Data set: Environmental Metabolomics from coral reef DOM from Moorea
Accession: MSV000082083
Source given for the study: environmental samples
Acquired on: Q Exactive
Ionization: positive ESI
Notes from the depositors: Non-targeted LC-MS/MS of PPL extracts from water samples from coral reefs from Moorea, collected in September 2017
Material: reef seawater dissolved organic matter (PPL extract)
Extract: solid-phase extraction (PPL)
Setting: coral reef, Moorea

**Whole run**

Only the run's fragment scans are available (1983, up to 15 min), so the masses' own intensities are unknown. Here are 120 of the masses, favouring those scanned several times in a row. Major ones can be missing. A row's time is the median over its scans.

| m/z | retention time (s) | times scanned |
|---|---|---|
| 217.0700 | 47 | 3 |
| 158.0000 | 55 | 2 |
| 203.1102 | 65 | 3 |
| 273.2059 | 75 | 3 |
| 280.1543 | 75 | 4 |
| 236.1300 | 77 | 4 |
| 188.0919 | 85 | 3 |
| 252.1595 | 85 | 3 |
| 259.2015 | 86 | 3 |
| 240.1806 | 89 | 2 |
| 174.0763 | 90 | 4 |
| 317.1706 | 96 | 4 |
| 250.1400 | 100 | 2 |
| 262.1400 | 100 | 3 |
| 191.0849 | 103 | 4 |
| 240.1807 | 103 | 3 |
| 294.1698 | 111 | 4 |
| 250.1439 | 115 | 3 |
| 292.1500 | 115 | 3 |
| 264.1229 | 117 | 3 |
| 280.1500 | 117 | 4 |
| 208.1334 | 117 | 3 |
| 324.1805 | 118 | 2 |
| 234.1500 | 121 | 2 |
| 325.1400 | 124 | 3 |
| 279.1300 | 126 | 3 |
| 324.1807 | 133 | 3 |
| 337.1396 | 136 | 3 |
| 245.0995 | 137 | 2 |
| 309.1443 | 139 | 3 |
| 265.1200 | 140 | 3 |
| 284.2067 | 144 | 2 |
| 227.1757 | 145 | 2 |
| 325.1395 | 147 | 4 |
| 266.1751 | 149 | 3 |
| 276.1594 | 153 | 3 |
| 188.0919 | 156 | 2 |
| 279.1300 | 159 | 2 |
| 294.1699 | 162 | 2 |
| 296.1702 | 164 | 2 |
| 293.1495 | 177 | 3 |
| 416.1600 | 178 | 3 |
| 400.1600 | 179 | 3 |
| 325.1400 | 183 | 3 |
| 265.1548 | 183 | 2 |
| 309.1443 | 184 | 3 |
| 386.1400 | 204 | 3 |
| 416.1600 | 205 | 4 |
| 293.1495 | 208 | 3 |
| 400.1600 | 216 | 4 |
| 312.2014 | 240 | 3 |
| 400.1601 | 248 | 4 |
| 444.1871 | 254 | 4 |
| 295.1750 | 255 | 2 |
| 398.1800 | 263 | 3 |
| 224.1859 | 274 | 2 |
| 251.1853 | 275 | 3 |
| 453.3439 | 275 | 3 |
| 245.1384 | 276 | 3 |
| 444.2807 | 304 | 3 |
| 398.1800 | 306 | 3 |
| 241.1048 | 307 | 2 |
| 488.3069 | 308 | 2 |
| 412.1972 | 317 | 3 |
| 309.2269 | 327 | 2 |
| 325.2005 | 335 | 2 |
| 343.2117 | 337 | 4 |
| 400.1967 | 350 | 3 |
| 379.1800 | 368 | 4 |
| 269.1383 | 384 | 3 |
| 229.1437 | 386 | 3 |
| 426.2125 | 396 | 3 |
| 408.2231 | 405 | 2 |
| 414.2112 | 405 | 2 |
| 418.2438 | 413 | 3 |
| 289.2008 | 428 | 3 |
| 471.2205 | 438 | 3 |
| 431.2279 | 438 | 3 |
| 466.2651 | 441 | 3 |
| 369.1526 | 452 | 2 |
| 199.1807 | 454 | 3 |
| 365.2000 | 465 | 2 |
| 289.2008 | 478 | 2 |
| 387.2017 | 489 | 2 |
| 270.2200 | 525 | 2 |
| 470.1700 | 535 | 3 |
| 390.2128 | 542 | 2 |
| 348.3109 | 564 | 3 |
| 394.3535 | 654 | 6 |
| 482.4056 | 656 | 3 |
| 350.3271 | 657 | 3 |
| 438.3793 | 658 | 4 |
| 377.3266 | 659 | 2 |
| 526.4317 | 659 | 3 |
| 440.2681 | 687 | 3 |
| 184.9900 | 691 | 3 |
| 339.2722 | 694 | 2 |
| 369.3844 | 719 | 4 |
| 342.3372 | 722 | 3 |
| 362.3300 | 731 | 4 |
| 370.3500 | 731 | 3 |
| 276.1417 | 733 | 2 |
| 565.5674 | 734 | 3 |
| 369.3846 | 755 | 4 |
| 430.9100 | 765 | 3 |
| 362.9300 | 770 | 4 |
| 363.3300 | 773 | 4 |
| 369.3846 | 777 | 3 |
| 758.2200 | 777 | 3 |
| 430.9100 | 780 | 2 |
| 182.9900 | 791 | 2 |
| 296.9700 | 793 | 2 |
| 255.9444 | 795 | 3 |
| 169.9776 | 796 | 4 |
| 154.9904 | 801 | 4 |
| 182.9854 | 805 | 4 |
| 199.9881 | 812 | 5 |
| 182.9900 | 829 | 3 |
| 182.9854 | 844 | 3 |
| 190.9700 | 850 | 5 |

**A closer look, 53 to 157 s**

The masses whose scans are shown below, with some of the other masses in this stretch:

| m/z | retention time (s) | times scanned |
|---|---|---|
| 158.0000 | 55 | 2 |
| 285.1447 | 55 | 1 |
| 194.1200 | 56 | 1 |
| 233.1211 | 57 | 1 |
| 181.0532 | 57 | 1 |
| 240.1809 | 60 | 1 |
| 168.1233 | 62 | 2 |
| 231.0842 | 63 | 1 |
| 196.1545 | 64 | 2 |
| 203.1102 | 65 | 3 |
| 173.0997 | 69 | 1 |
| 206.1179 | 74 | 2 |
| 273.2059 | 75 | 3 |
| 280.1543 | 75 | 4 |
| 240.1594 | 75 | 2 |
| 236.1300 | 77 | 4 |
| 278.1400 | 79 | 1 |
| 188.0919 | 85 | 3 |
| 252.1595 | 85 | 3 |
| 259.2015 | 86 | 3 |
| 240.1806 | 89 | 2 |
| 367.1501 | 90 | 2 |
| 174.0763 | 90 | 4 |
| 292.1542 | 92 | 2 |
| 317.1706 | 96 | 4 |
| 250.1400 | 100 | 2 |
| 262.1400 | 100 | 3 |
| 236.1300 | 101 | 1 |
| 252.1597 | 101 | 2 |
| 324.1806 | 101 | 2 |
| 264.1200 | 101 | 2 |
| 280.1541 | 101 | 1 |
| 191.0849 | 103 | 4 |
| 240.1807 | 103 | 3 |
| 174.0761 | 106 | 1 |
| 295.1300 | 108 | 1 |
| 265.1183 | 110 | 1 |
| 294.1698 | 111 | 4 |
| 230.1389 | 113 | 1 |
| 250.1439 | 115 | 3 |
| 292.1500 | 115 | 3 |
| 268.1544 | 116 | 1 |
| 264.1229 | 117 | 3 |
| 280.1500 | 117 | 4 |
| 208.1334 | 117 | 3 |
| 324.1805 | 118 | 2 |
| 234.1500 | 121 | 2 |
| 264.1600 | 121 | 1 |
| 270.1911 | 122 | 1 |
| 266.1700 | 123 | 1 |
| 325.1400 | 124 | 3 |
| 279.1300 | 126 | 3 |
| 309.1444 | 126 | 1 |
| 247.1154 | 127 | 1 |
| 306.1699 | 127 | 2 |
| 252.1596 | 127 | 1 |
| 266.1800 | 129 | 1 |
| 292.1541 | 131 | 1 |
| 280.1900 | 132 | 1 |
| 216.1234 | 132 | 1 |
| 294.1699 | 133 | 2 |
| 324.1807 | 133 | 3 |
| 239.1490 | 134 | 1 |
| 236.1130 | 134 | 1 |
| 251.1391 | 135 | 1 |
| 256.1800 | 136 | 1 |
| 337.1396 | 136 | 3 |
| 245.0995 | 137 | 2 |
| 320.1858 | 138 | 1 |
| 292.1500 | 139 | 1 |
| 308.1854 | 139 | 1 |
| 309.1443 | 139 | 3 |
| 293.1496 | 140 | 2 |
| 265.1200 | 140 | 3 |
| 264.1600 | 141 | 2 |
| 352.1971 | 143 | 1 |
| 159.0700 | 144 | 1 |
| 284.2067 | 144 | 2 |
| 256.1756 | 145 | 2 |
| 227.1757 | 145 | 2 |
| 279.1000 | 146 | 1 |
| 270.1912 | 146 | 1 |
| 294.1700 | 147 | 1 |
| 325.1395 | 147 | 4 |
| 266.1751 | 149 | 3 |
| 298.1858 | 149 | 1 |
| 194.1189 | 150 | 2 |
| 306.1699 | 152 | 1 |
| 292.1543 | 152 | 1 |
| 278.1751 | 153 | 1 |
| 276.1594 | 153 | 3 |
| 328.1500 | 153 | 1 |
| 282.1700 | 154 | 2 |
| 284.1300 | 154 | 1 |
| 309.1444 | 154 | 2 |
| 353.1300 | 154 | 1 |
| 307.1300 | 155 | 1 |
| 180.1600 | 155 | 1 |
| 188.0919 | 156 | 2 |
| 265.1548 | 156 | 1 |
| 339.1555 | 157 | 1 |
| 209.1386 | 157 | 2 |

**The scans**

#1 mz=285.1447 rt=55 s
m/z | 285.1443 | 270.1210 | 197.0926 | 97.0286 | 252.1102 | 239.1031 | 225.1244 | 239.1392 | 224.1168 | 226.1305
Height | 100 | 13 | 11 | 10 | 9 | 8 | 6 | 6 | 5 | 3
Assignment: [M+H]+ of C13H20N2O5, probably Palythene, CC=CNC1=C(OC)C(=NCC(=O)O)CC(O)(CO)C1. Estimated probability 0.73. Class: Carboxylic acids and derivatives.
Peak assignments: 285.1443 = C13H21N2O5+ precursor; 270.1210 = C12H18N2O5+•; 252.1102 = C12H16N2O4+•; 239.1392 = C12H19N2O3+ (loss of CH2O2); 239.1031 = C11H15N2O4+ (loss of C2H6O); 225.1244 = C11H17N2O3+ from *N=C1CC(O)(CO)CC(NC=CC)=C1OC; 197.0926 = C9H13N2O3+ (loss of C4H8O2); 97.0286 = C5H5O2+ (loss of C8H16N2O3)
Structure candidates for C13H20N2O5 [M+H]+, most likely first: Palythene, CC=CNC1=C(OC)C(=NCC(=O)O)CC(O)(CO)C1 (0.73); something else (0.27)

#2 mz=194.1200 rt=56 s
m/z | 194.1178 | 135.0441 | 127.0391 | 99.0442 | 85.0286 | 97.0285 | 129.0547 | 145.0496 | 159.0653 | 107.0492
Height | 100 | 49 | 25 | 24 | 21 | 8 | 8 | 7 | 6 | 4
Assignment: No formula scored well. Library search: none.

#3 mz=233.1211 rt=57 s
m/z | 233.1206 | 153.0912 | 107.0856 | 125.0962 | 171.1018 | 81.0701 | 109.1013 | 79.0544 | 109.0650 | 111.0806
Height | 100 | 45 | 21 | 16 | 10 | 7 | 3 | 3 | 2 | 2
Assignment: Candidate ion formulas, none certain: C11H21O3S+ 0.57. If C11H21O3S+: fragments: 171.1018 C9H15O3+, 153.0912 C9H13O2+, 125.0962 C8H13O+, 111.0806 C7H11O+, 109.1013 C8H13+, 109.0650 C7H9O+, 107.0856 C8H11+, 81.0701 C6H9+, 79.0544 C6H7+. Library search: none.

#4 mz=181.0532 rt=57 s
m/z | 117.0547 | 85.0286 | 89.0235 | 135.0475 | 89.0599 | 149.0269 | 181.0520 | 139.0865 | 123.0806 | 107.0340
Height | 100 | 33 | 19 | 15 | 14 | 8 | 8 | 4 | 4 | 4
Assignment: C6H13O4S+; most likely C6H12O4S as [M+H]+. No structure assigned. Estimated probability 0.90.
Peak assignments: 181.0520 = C6H13O4S+ precursor; 149.0269 = C5H9O3S+ (loss of CH4O); 135.0475 = C5H11O2S+ (loss of CH2O2); 117.0547 = C5H9O3+ (loss of CH4OS); 89.0599 = C4H9O2+ (loss of C2H4O2S); 89.0235 = C3H5O3+ (loss of C3H8OS); 85.0286 = C4H5O2+

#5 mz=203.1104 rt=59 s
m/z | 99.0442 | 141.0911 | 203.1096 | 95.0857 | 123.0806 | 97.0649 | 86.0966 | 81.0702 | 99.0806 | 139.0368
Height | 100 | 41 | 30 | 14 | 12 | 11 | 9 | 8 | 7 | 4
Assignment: Ion formula probably C10H19O2S+. Estimated probability 0.82.
Peak assignments: 203.1096 = C10H19O2S+ precursor; 141.0911 = C8H13O2+ (loss of C2H6S); 123.0806 = C8H11O+; 99.0806 = C6H11O+ (loss of C4H8OS); 99.0442 = C5H7O2+ (loss of C5H12S); 97.0649 = C6H9O+ (loss of C4H10OS); 95.0857 = C7H11+ (loss of C3H8O2S); 81.0702 = C6H9+ (loss of C4H10O2S)

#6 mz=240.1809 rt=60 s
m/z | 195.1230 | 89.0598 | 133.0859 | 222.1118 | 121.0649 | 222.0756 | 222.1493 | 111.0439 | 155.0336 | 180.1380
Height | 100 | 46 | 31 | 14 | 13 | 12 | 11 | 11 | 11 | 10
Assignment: C10H26NO5+; most likely C10H22O5 as [M+NH4]+. No structure assigned. Estimated probability 0.90. Class: Organooxygen compounds.
Peak assignments: 195.1230 = C8H19O5+ (loss of C2H7N); 121.0649 = C8H9O+; 111.0439 = C6H7O2+; 89.0598 = C4H9O2+
Structure candidates for C10H22O5 [M+NH4]+, most likely first: 3,6,9,12-Tetraoxatetradecan-1-ol, CCOCCOCCOCCOCCO (0.43); something else (0.57)

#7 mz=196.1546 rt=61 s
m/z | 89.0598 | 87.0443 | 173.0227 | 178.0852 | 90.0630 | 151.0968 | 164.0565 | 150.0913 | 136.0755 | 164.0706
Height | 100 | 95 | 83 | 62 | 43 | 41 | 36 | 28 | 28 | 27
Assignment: Ion formula probably C8H22NO4+.

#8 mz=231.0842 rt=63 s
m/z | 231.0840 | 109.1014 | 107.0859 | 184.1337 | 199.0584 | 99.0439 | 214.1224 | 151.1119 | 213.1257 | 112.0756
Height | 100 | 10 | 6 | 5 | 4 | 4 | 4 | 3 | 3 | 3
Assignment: Losses from the precursor: CH4O to 199.0584. Fragments with one fitting formula: 112.0756 C6H10NO+, 107.0859 C8H11+, 99.0439 C5H7O2+. No formula scored well. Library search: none.

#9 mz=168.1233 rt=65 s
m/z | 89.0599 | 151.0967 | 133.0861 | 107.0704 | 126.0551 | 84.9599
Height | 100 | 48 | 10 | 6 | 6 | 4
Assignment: [M+NH4]+ of C6H14O4, probably Triethylene glycol, OCCOCCOCCO. Estimated probability 0.80. Class: Organooxygen compounds.
Peak assignments: 151.0967 = C6H15O4+ (loss of NH3); 133.0861 = C6H13O3+ (loss of H2O + NH3); 107.0704 = C4H11O3+ from *OCCOCCO; 89.0599 = C4H9O2+ from *CCOCCO
Structure candidates for C6H14O4 [M+NH4]+, most likely first: Triethylene glycol, OCCOCCOCCO (0.80); something else (0.20)

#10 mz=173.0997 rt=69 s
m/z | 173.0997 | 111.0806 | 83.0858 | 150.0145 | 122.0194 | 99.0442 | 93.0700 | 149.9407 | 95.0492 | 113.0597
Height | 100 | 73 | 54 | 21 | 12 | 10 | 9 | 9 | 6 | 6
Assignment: The ion is C9H17OS+. Estimated probability 0.97.
Peak assignments: 173.0997 = C9H17OS+ precursor; 111.0806 = C7H11O+ (loss of C2H6S); 95.0492 = C6H7O+; 93.0700 = C7H9+; 83.0858 = C6H11+ (loss of C3H6OS)

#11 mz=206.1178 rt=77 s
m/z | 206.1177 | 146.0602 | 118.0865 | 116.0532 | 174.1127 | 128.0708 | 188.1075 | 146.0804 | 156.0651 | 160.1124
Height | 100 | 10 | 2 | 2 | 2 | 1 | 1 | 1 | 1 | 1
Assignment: The ion is C12H16NO2+. Estimated probability 0.96.
Peak assignments: 206.1177 = C12H16NO2+ precursor; 188.1075 = C12H14NO+ (loss of H2O); 160.1124 = C11H14N+ (loss of CH2O2); 146.0602 = C9H8NO+ (loss of C3H8O); 128.0708 = C6H10NO2+ (loss of C6H6); 118.0865 = C5H12NO2+ (loss of C7H4)

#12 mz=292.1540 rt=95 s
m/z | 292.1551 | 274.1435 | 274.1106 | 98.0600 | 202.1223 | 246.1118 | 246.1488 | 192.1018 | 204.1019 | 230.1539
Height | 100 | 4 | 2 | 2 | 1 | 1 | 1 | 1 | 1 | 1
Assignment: The ion is C16H22NO4+. Estimated probability 1.00.
Peak assignments: 292.1551 = C16H22NO4+ precursor; 274.1435 = C16H20NO3+ (loss of H2O); 246.1488 = C15H20NO2+ (loss of CH2O2); 246.1118 = C14H16NO3+ (loss of C2H6O); 230.1539 = C15H20NO+ (loss of CH2O3); 204.1019 = C12H14NO2+ (loss of C4H8O2); 202.1223 = C13H16NO+ (loss of C3H6O3); 192.1018 = C11H14NO2+ (loss of C5H8O2); 98.0600 = C5H8NO+ (loss of C11H14O3)

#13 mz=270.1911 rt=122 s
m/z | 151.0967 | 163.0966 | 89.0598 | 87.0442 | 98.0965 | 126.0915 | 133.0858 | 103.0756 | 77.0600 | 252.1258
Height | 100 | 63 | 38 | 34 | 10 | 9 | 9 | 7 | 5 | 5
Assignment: C11H28NO6+; most likely C11H24O6 as [M+NH4]+. No structure assigned. A better scan would help confirm this. Estimated probability 0.74.
Peak assignments: 151.0967 = C6H15O4+ (loss of C5H13NO2); 133.0858 = C6H13O3+; 103.0756 = C5H11O2+; 89.0598 = C4H9O2+; 87.0442 = C4H7O2+; 77.0600 = C3H9O2+ (loss of C8H19NO4)

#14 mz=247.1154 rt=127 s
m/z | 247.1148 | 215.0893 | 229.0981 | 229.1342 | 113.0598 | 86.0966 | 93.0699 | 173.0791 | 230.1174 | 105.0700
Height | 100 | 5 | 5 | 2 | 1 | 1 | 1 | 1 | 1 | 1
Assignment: Losses from the precursor: CH4O to 215.0893. Fragments with one fitting formula: 105.0700 C8H9+, 93.0699 C7H9+, 86.0966 C5H12N+. Commonly read as 86.0966 (leucine or isoleucine immonium), though other structures fit. No formula scored well. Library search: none.

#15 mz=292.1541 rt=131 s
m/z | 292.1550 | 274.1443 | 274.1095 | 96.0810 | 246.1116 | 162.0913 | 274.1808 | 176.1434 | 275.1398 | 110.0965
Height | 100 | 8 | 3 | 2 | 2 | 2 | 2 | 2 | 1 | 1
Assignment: C16H22NO4+; most likely C16H21NO4 as [M+H]+. No structure assigned. Estimated probability 0.92.
Peak assignments: 292.1550 = C16H22NO4+ precursor; 274.1443 = C16H20NO3+ (loss of H2O); 176.1434 = C12H18N+ (loss of C4H4O4); 162.0913 = C10H12NO+ (loss of C6H10O3); 110.0965 = C7H12N+ (loss of C9H10O4); 96.0810 = C6H10N+ (loss of C10H12O4)

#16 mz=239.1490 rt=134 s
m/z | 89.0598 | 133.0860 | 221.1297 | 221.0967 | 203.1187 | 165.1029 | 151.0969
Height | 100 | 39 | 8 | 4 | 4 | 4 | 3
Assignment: [M+H]+ of C10H22O6, probably pentaethylene glycol, OCCOCCOCCOCCOCCO. Estimated probability 0.82.
Peak assignments: 133.0860 = C6H13O3+ from *CCOCCOCCO; 89.0598 = C4H9O2+ from *CCOCCO
Structure candidates for C10H22O6 [M+H]+, most likely first: pentaethylene glycol, OCCOCCOCCOCCOCCO (0.82); something else (0.18)

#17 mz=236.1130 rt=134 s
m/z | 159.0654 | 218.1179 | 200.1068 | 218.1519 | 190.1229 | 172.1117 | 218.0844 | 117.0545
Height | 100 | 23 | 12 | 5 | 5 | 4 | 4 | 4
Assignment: [M+NH4]+ of C9H14O6, probably triacetin, CC(=O)OCC(COC(C)=O)OC(C)=O. Estimated probability 0.81.
Peak assignments: 159.0654 = C7H11O4+ (loss of C2H7NO2)
Structure candidates for C9H14O6 [M+NH4]+, most likely first: triacetin, CC(=O)OCC(COC(C)=O)OC(C)=O (0.81); 1,1-diacetyloxypropan-2-yl acetate, CC(=O)OC(C)C(OC(C)=O)OC(C)=O (0.04); something else (0.15)

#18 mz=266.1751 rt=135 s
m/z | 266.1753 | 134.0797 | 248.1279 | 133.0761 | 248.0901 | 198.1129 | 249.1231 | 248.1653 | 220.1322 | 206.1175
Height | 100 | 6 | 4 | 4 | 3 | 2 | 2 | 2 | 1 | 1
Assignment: Ion formula probably C15H24NO3+. A better scan would help confirm this.

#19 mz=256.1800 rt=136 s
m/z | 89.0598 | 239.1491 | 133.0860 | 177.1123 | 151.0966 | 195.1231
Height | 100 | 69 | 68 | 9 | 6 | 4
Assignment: No formula scored well. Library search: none.

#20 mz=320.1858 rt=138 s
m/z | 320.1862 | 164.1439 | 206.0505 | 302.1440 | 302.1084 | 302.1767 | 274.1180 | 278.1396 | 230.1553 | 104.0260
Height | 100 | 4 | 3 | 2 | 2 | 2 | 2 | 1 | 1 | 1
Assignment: Ion formula probably C18H26NO4+. A better scan would help confirm this.

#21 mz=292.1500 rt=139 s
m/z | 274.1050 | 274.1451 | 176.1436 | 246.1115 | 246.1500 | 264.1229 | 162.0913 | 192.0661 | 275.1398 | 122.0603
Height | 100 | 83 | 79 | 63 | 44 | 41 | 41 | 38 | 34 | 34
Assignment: Fragments with one fitting formula: 122.0603 C7H8NO+. No formula scored well. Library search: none.

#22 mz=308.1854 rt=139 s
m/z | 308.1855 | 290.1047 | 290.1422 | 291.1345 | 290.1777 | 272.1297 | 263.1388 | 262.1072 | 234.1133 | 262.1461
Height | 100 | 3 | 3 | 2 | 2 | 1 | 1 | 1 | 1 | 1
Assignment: Ion formula probably C17H26NO4+. A better scan would help confirm this.

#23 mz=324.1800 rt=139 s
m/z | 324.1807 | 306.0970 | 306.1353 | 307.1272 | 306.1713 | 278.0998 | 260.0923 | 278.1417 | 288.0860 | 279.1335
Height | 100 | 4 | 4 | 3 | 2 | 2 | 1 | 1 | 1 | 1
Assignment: Ion formula probably C17H26NO5+. Another ion of the same compound would help confirm this.

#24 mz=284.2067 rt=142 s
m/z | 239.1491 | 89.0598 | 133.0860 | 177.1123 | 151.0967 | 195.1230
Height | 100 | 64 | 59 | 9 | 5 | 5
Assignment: Tentatively 3,6,9,12,15-Pentaoxaheptadecan-1-ol, CCOCCOCCOCCOCCOCCO (C12H26O6, [M+NH4]+). Estimated probability 0.55. Class: Organooxygen compounds.
Peak assignments: 239.1491 = C10H23O6+ (loss of C2H7N); 195.1230 = C8H19O5+ (loss of C4H11NO); 151.0967 = C6H15O4+ (loss of C6H15NO2); 133.0860 = C6H13O3+; 89.0598 = C4H9O2+
Structure candidates for C12H26O6 [M+NH4]+, most likely first: 3,6,9,12,15-Pentaoxaheptadecan-1-ol, CCOCCOCCOCCOCCOCCO (0.55); something else (0.45)

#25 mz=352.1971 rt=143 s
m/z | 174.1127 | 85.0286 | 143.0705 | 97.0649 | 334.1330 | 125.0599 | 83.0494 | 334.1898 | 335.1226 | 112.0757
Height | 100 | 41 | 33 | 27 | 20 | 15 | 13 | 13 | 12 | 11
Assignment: C15H30NO8+; most likely C15H29NO8 as [M+H]+. No structure assigned. Estimated probability 0.89.
Peak assignments: 174.1127 = C8H16NO3+ (loss of C7H14O5); 143.0705 = C7H11O3+; 125.0599 = C7H9O2+; 112.0757 = C6H10NO+; 97.0649 = C6H9O+; 85.0286 = C4H5O2+; 83.0494 = C5H7O+

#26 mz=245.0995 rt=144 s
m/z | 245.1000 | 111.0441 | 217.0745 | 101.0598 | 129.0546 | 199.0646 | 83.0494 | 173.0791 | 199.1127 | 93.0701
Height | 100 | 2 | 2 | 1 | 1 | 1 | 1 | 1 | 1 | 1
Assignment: C9H18NaO6+; most likely C9H18O6 as [M+Na]+. No structure assigned. Another ion of the same compound would help confirm this. Estimated probability 0.77.
Peak assignments: 245.1000 = C9H18NaO6+ precursor; 173.0791 = C6H14NaO4+ (loss of C3H4O2); 129.0546 = C6H9O3+; 111.0441 = C6H7O2+; 101.0598 = C5H9O2+ (loss of C4H9NaO4); 93.0701 = C7H9+; 83.0494 = C5H7O+

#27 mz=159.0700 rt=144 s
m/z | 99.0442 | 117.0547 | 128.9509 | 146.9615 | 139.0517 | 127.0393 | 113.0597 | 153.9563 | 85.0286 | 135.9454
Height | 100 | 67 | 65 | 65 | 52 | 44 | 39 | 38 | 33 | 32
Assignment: Likely inorganic or metal-containing ion. A better scan would help confirm this. Estimated probability 0.78.

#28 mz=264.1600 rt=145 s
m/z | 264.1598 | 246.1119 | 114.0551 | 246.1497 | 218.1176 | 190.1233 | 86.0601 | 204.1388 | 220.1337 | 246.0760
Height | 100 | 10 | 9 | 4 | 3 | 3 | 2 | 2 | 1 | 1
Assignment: The ion is C15H22NO3+. Estimated probability 0.95.
Peak assignments: 264.1598 = C15H22NO3+ precursor; 246.1497 = C15H20NO2+ (loss of H2O); 220.1337 = C13H18NO2+ (loss of C2H4O); 218.1176 = C13H16NO2+ (loss of C2H6O); 204.1388 = C13H18NO+ (loss of C2H4O2); 190.1233 = C12H16NO+ (loss of C3H6O2); 114.0551 = C5H8NO2+ (loss of C10H14O); 86.0601 = C4H8NO+ (loss of C11H14O2)

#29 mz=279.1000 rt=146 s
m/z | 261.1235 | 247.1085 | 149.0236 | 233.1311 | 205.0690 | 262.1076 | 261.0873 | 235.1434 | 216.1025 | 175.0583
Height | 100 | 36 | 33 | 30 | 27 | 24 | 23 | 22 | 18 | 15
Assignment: No formula scored well. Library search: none.

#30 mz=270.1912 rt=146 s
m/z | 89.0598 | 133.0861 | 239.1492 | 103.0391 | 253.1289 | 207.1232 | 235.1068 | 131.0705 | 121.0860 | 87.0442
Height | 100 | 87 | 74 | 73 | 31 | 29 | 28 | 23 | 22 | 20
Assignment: C11H28NO6+; most likely C11H24O6 as [M+NH4]+. No structure assigned. A better scan would help confirm this. Estimated probability 0.72.
Peak assignments: 239.1492 = C10H23O6+ (loss of CH5N); 207.1232 = C9H19O5+; 133.0861 = C6H13O3+; 131.0705 = C6H11O3+; 121.0860 = C5H13O3+ (loss of C6H15NO3); 103.0391 = C4H7O3+; 89.0598 = C4H9O2+; 87.0442 = C4H7O2+

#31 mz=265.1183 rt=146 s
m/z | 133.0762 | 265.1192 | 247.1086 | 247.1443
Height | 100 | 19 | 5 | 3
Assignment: Ion formula probably C13H17N2O4+. A better scan would help confirm this. Estimated probability 0.74.
Peak assignments: 265.1192 = C13H17N2O4+ precursor; 247.1086 = C13H15N2O3+ (loss of H2O); 133.0762 = C8H9N2+ (loss of C5H8O4)

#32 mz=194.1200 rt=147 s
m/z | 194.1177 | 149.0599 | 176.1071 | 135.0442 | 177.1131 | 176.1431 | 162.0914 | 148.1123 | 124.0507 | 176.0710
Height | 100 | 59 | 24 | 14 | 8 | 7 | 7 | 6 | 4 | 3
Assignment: C11H16NO2+; most likely C11H15NO2 as [M+H]+. No structure assigned. Estimated probability 0.83.
Peak assignments: 194.1177 = C11H16NO2+ precursor; 176.1071 = C11H14NO+ (loss of H2O); 162.0914 = C10H12NO+ (loss of CH4O); 149.0599 = C9H9O2+ (loss of C2H7N); 148.1123 = C10H14N+ (loss of CH2O2); 135.0442 = C8H7O2+ (loss of C3H9N)

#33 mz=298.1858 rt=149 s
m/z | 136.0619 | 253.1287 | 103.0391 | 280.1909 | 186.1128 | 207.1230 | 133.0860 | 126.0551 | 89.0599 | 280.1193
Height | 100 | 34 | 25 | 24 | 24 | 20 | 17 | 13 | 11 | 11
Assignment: The ion is C12H28NO7+. Estimated probability 0.96.
Peak assignments: 253.1287 = C10H21O7+ (loss of C2H7N); 207.1230 = C9H19O5+ (loss of C3H9NO2); 186.1128 = C9H16NO3+; 133.0860 = C6H13O3+ (loss of C6H15NO4); 103.0391 = C4H7O3+; 89.0599 = C4H9O2+

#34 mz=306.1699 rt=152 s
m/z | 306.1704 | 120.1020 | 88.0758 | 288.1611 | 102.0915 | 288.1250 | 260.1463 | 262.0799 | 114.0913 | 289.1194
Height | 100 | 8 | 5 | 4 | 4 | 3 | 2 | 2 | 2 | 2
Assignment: The ion is C17H24NO4+. A better scan would help confirm this. Estimated probability 0.95.
Peak assignments: 306.1704 = C17H24NO4+ precursor; 120.1020 = C5H14NO2+ (loss of C12H10O2); 114.0913 = C6H12NO+ (loss of C11H12O3); 102.0915 = C5H12NO+; 88.0758 = C4H10NO+

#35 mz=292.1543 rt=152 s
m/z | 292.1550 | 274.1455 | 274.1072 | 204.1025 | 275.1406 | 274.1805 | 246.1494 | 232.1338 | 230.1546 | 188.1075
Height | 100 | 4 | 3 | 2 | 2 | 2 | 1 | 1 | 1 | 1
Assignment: The ion is C16H22NO4+.

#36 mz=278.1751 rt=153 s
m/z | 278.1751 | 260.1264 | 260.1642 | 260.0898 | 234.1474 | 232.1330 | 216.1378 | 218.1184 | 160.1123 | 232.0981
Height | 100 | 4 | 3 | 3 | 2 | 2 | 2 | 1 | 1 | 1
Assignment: C16H24NO3+; most likely C16H23NO3 as [M+H]+. No structure assigned. Estimated probability 0.84.
Peak assignments: 278.1751 = C16H24NO3+ precursor; 260.1642 = C16H22NO2+ (loss of H2O); 232.1330 = C14H18NO2+ (loss of C2H6O); 218.1184 = C13H16NO2+ (loss of C3H8O); 216.1378 = C14H18NO+ (loss of C2H6O2); 160.1123 = C11H14N+ (loss of C5H10O3)

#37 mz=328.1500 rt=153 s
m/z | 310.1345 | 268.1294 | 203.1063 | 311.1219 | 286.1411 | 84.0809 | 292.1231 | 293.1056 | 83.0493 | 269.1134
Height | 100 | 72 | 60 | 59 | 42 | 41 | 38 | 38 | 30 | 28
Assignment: Losses from the precursor: C2H4O2 to 268.1294. Fragments with one fitting formula: 84.0809 C5H10N+, 83.0493 C5H7O+. Commonly read as 84.0809 (lysine or pipecolate immonium), though other structures fit. No formula scored well. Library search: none.

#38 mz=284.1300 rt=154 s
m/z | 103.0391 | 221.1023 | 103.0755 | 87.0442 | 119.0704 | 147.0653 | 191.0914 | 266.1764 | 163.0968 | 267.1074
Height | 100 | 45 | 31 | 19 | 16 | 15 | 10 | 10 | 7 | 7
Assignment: Fragments with one fitting formula: 119.0704 C5H11O3+, 103.0755 C5H11O2+, 103.0391 C4H7O3+, 87.0442 C4H7O2+. No formula scored well. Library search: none.

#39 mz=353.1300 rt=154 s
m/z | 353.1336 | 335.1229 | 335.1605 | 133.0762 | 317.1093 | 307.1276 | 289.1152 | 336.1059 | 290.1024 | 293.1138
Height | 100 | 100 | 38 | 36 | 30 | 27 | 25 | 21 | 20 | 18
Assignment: Likely metal adduct ion. Estimated probability 0.63.

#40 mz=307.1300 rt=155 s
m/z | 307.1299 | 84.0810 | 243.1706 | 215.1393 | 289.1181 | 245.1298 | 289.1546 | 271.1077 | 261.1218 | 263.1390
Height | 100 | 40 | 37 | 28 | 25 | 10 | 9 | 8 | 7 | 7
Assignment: Ion formula probably C15H19N2O5+. Possibly formed in the source. Estimated probability 0.77.
Peak assignments: 307.1299 = C15H19N2O5+ precursor; 289.1181 = C15H17N2O4+ (loss of H2O); 271.1077 = C15H15N2O3+ (loss of 2 H2O); 263.1390 = C14H19N2O3+ (loss of CO2); 84.0810 = C5H10N+

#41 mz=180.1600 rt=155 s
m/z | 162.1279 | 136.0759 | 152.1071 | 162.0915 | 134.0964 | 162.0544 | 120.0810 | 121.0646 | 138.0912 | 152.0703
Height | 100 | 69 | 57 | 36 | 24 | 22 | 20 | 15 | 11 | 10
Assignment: No formula scored well. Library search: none.

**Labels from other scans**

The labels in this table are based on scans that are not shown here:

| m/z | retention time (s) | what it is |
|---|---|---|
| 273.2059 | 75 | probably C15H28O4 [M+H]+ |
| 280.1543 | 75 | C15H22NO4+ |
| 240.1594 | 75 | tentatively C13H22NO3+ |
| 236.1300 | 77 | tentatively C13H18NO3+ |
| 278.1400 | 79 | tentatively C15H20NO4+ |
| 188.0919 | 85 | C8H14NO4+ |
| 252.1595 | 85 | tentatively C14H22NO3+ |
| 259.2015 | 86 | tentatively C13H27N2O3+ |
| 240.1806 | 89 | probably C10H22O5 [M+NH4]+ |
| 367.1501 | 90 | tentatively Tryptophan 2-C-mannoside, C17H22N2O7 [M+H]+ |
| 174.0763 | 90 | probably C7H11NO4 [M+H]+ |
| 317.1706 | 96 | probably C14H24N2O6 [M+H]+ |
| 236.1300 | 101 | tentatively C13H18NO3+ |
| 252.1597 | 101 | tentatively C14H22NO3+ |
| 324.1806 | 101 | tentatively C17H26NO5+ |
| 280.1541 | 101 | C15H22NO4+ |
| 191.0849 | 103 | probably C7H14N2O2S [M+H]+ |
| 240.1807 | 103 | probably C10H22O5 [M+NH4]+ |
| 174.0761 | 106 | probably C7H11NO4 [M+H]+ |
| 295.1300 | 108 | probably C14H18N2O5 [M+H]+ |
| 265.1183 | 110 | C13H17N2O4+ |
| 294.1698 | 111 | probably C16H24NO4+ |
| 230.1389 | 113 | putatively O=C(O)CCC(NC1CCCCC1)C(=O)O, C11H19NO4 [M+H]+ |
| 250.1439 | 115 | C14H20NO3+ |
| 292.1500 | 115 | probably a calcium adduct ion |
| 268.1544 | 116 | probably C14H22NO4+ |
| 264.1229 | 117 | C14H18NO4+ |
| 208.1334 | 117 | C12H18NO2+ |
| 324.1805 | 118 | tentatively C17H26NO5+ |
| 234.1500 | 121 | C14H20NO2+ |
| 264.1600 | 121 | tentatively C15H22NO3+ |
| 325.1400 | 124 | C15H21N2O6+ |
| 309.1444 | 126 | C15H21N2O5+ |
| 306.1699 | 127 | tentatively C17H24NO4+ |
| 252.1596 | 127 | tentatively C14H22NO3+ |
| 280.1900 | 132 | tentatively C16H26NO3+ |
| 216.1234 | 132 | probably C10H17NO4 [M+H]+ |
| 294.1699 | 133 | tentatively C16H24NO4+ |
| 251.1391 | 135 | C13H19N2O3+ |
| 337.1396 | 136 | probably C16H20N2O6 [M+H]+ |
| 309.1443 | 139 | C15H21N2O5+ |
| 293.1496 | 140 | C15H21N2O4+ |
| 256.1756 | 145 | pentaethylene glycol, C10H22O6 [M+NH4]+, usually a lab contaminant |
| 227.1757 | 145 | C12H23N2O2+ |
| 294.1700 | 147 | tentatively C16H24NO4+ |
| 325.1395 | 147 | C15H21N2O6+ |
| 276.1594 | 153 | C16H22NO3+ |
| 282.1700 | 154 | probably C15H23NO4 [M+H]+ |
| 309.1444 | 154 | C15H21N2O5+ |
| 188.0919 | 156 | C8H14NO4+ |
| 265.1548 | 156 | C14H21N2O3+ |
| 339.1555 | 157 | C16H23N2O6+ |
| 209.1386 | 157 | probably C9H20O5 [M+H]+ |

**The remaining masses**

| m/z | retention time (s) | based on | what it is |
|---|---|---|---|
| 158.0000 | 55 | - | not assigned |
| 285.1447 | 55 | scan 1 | likely Palythene, C13H20N2O5 [M+H]+ |
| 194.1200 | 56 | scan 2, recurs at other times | not assigned (perhaps background, or a peak's tail) |
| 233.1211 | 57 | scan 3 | not assigned |
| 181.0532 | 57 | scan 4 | probably C6H12O4S [M+H]+ |
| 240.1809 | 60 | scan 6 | probably C10H22O5 [M+NH4]+ |
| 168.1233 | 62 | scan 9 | likely Triethylene glycol, C6H14O4 [M+NH4]+, usually a lab contaminant |
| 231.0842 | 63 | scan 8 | not assigned |
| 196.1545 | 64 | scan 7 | tentatively C8H22NO4+ |
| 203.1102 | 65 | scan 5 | tentatively C10H19O2S+ |
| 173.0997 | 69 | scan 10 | C9H17OS+ |
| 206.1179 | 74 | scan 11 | C12H16NO2+ |
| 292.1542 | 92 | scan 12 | C16H22NO4+ |
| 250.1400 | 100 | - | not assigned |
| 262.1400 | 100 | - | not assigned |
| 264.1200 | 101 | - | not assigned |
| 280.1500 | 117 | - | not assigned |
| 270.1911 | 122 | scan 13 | probably C11H24O6 [M+NH4]+ |
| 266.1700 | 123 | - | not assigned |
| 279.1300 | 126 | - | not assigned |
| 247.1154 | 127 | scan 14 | not assigned |
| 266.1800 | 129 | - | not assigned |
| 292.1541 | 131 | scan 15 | probably C16H21NO4 [M+H]+ |
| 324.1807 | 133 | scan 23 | tentatively C17H26NO5+ |
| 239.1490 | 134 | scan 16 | likely pentaethylene glycol, C10H22O6 [M+H]+, usually a lab contaminant |
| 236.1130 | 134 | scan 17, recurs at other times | likely triacetin, C9H14O6 [M+NH4]+ (perhaps background, or a peak's tail) |
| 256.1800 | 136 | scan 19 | not assigned |
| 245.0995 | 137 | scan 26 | probably C9H18O6 [M+Na]+ |
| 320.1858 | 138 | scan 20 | tentatively C18H26NO4+ |
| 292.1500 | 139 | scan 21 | not assigned |
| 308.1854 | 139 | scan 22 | tentatively C17H26NO4+ |
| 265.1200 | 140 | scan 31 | tentatively C13H17N2O4+ |
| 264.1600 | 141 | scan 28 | C15H22NO3+ |
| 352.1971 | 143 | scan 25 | probably C15H29NO8 [M+H]+ |
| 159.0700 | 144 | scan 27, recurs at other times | probably an inorganic or metal-containing ion (perhaps background, or a peak's tail) |
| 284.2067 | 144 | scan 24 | tentatively 3,6,9,12,15-Pentaoxaheptadecan-1-ol, C12H26O6 [M+NH4]+, usually a lab contaminant |
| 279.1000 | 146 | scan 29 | not assigned |
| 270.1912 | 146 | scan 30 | probably C11H24O6 [M+NH4]+ |
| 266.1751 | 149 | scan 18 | tentatively C15H24NO3+ |
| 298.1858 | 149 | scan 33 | C12H28NO7+ |
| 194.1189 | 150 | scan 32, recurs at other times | probably C11H15NO2 [M+H]+ (perhaps background, or a peak's tail) |
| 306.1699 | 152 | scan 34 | probably C17H24NO4+ |
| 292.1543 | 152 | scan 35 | probably C16H22NO4+ |
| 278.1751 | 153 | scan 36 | probably C16H23NO3 [M+H]+ |
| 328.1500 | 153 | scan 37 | not assigned |
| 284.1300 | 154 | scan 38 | not assigned |
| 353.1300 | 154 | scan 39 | probably a metal adduct ion |
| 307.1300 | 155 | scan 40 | tentatively C15H19N2O5+ |
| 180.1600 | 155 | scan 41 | not assigned |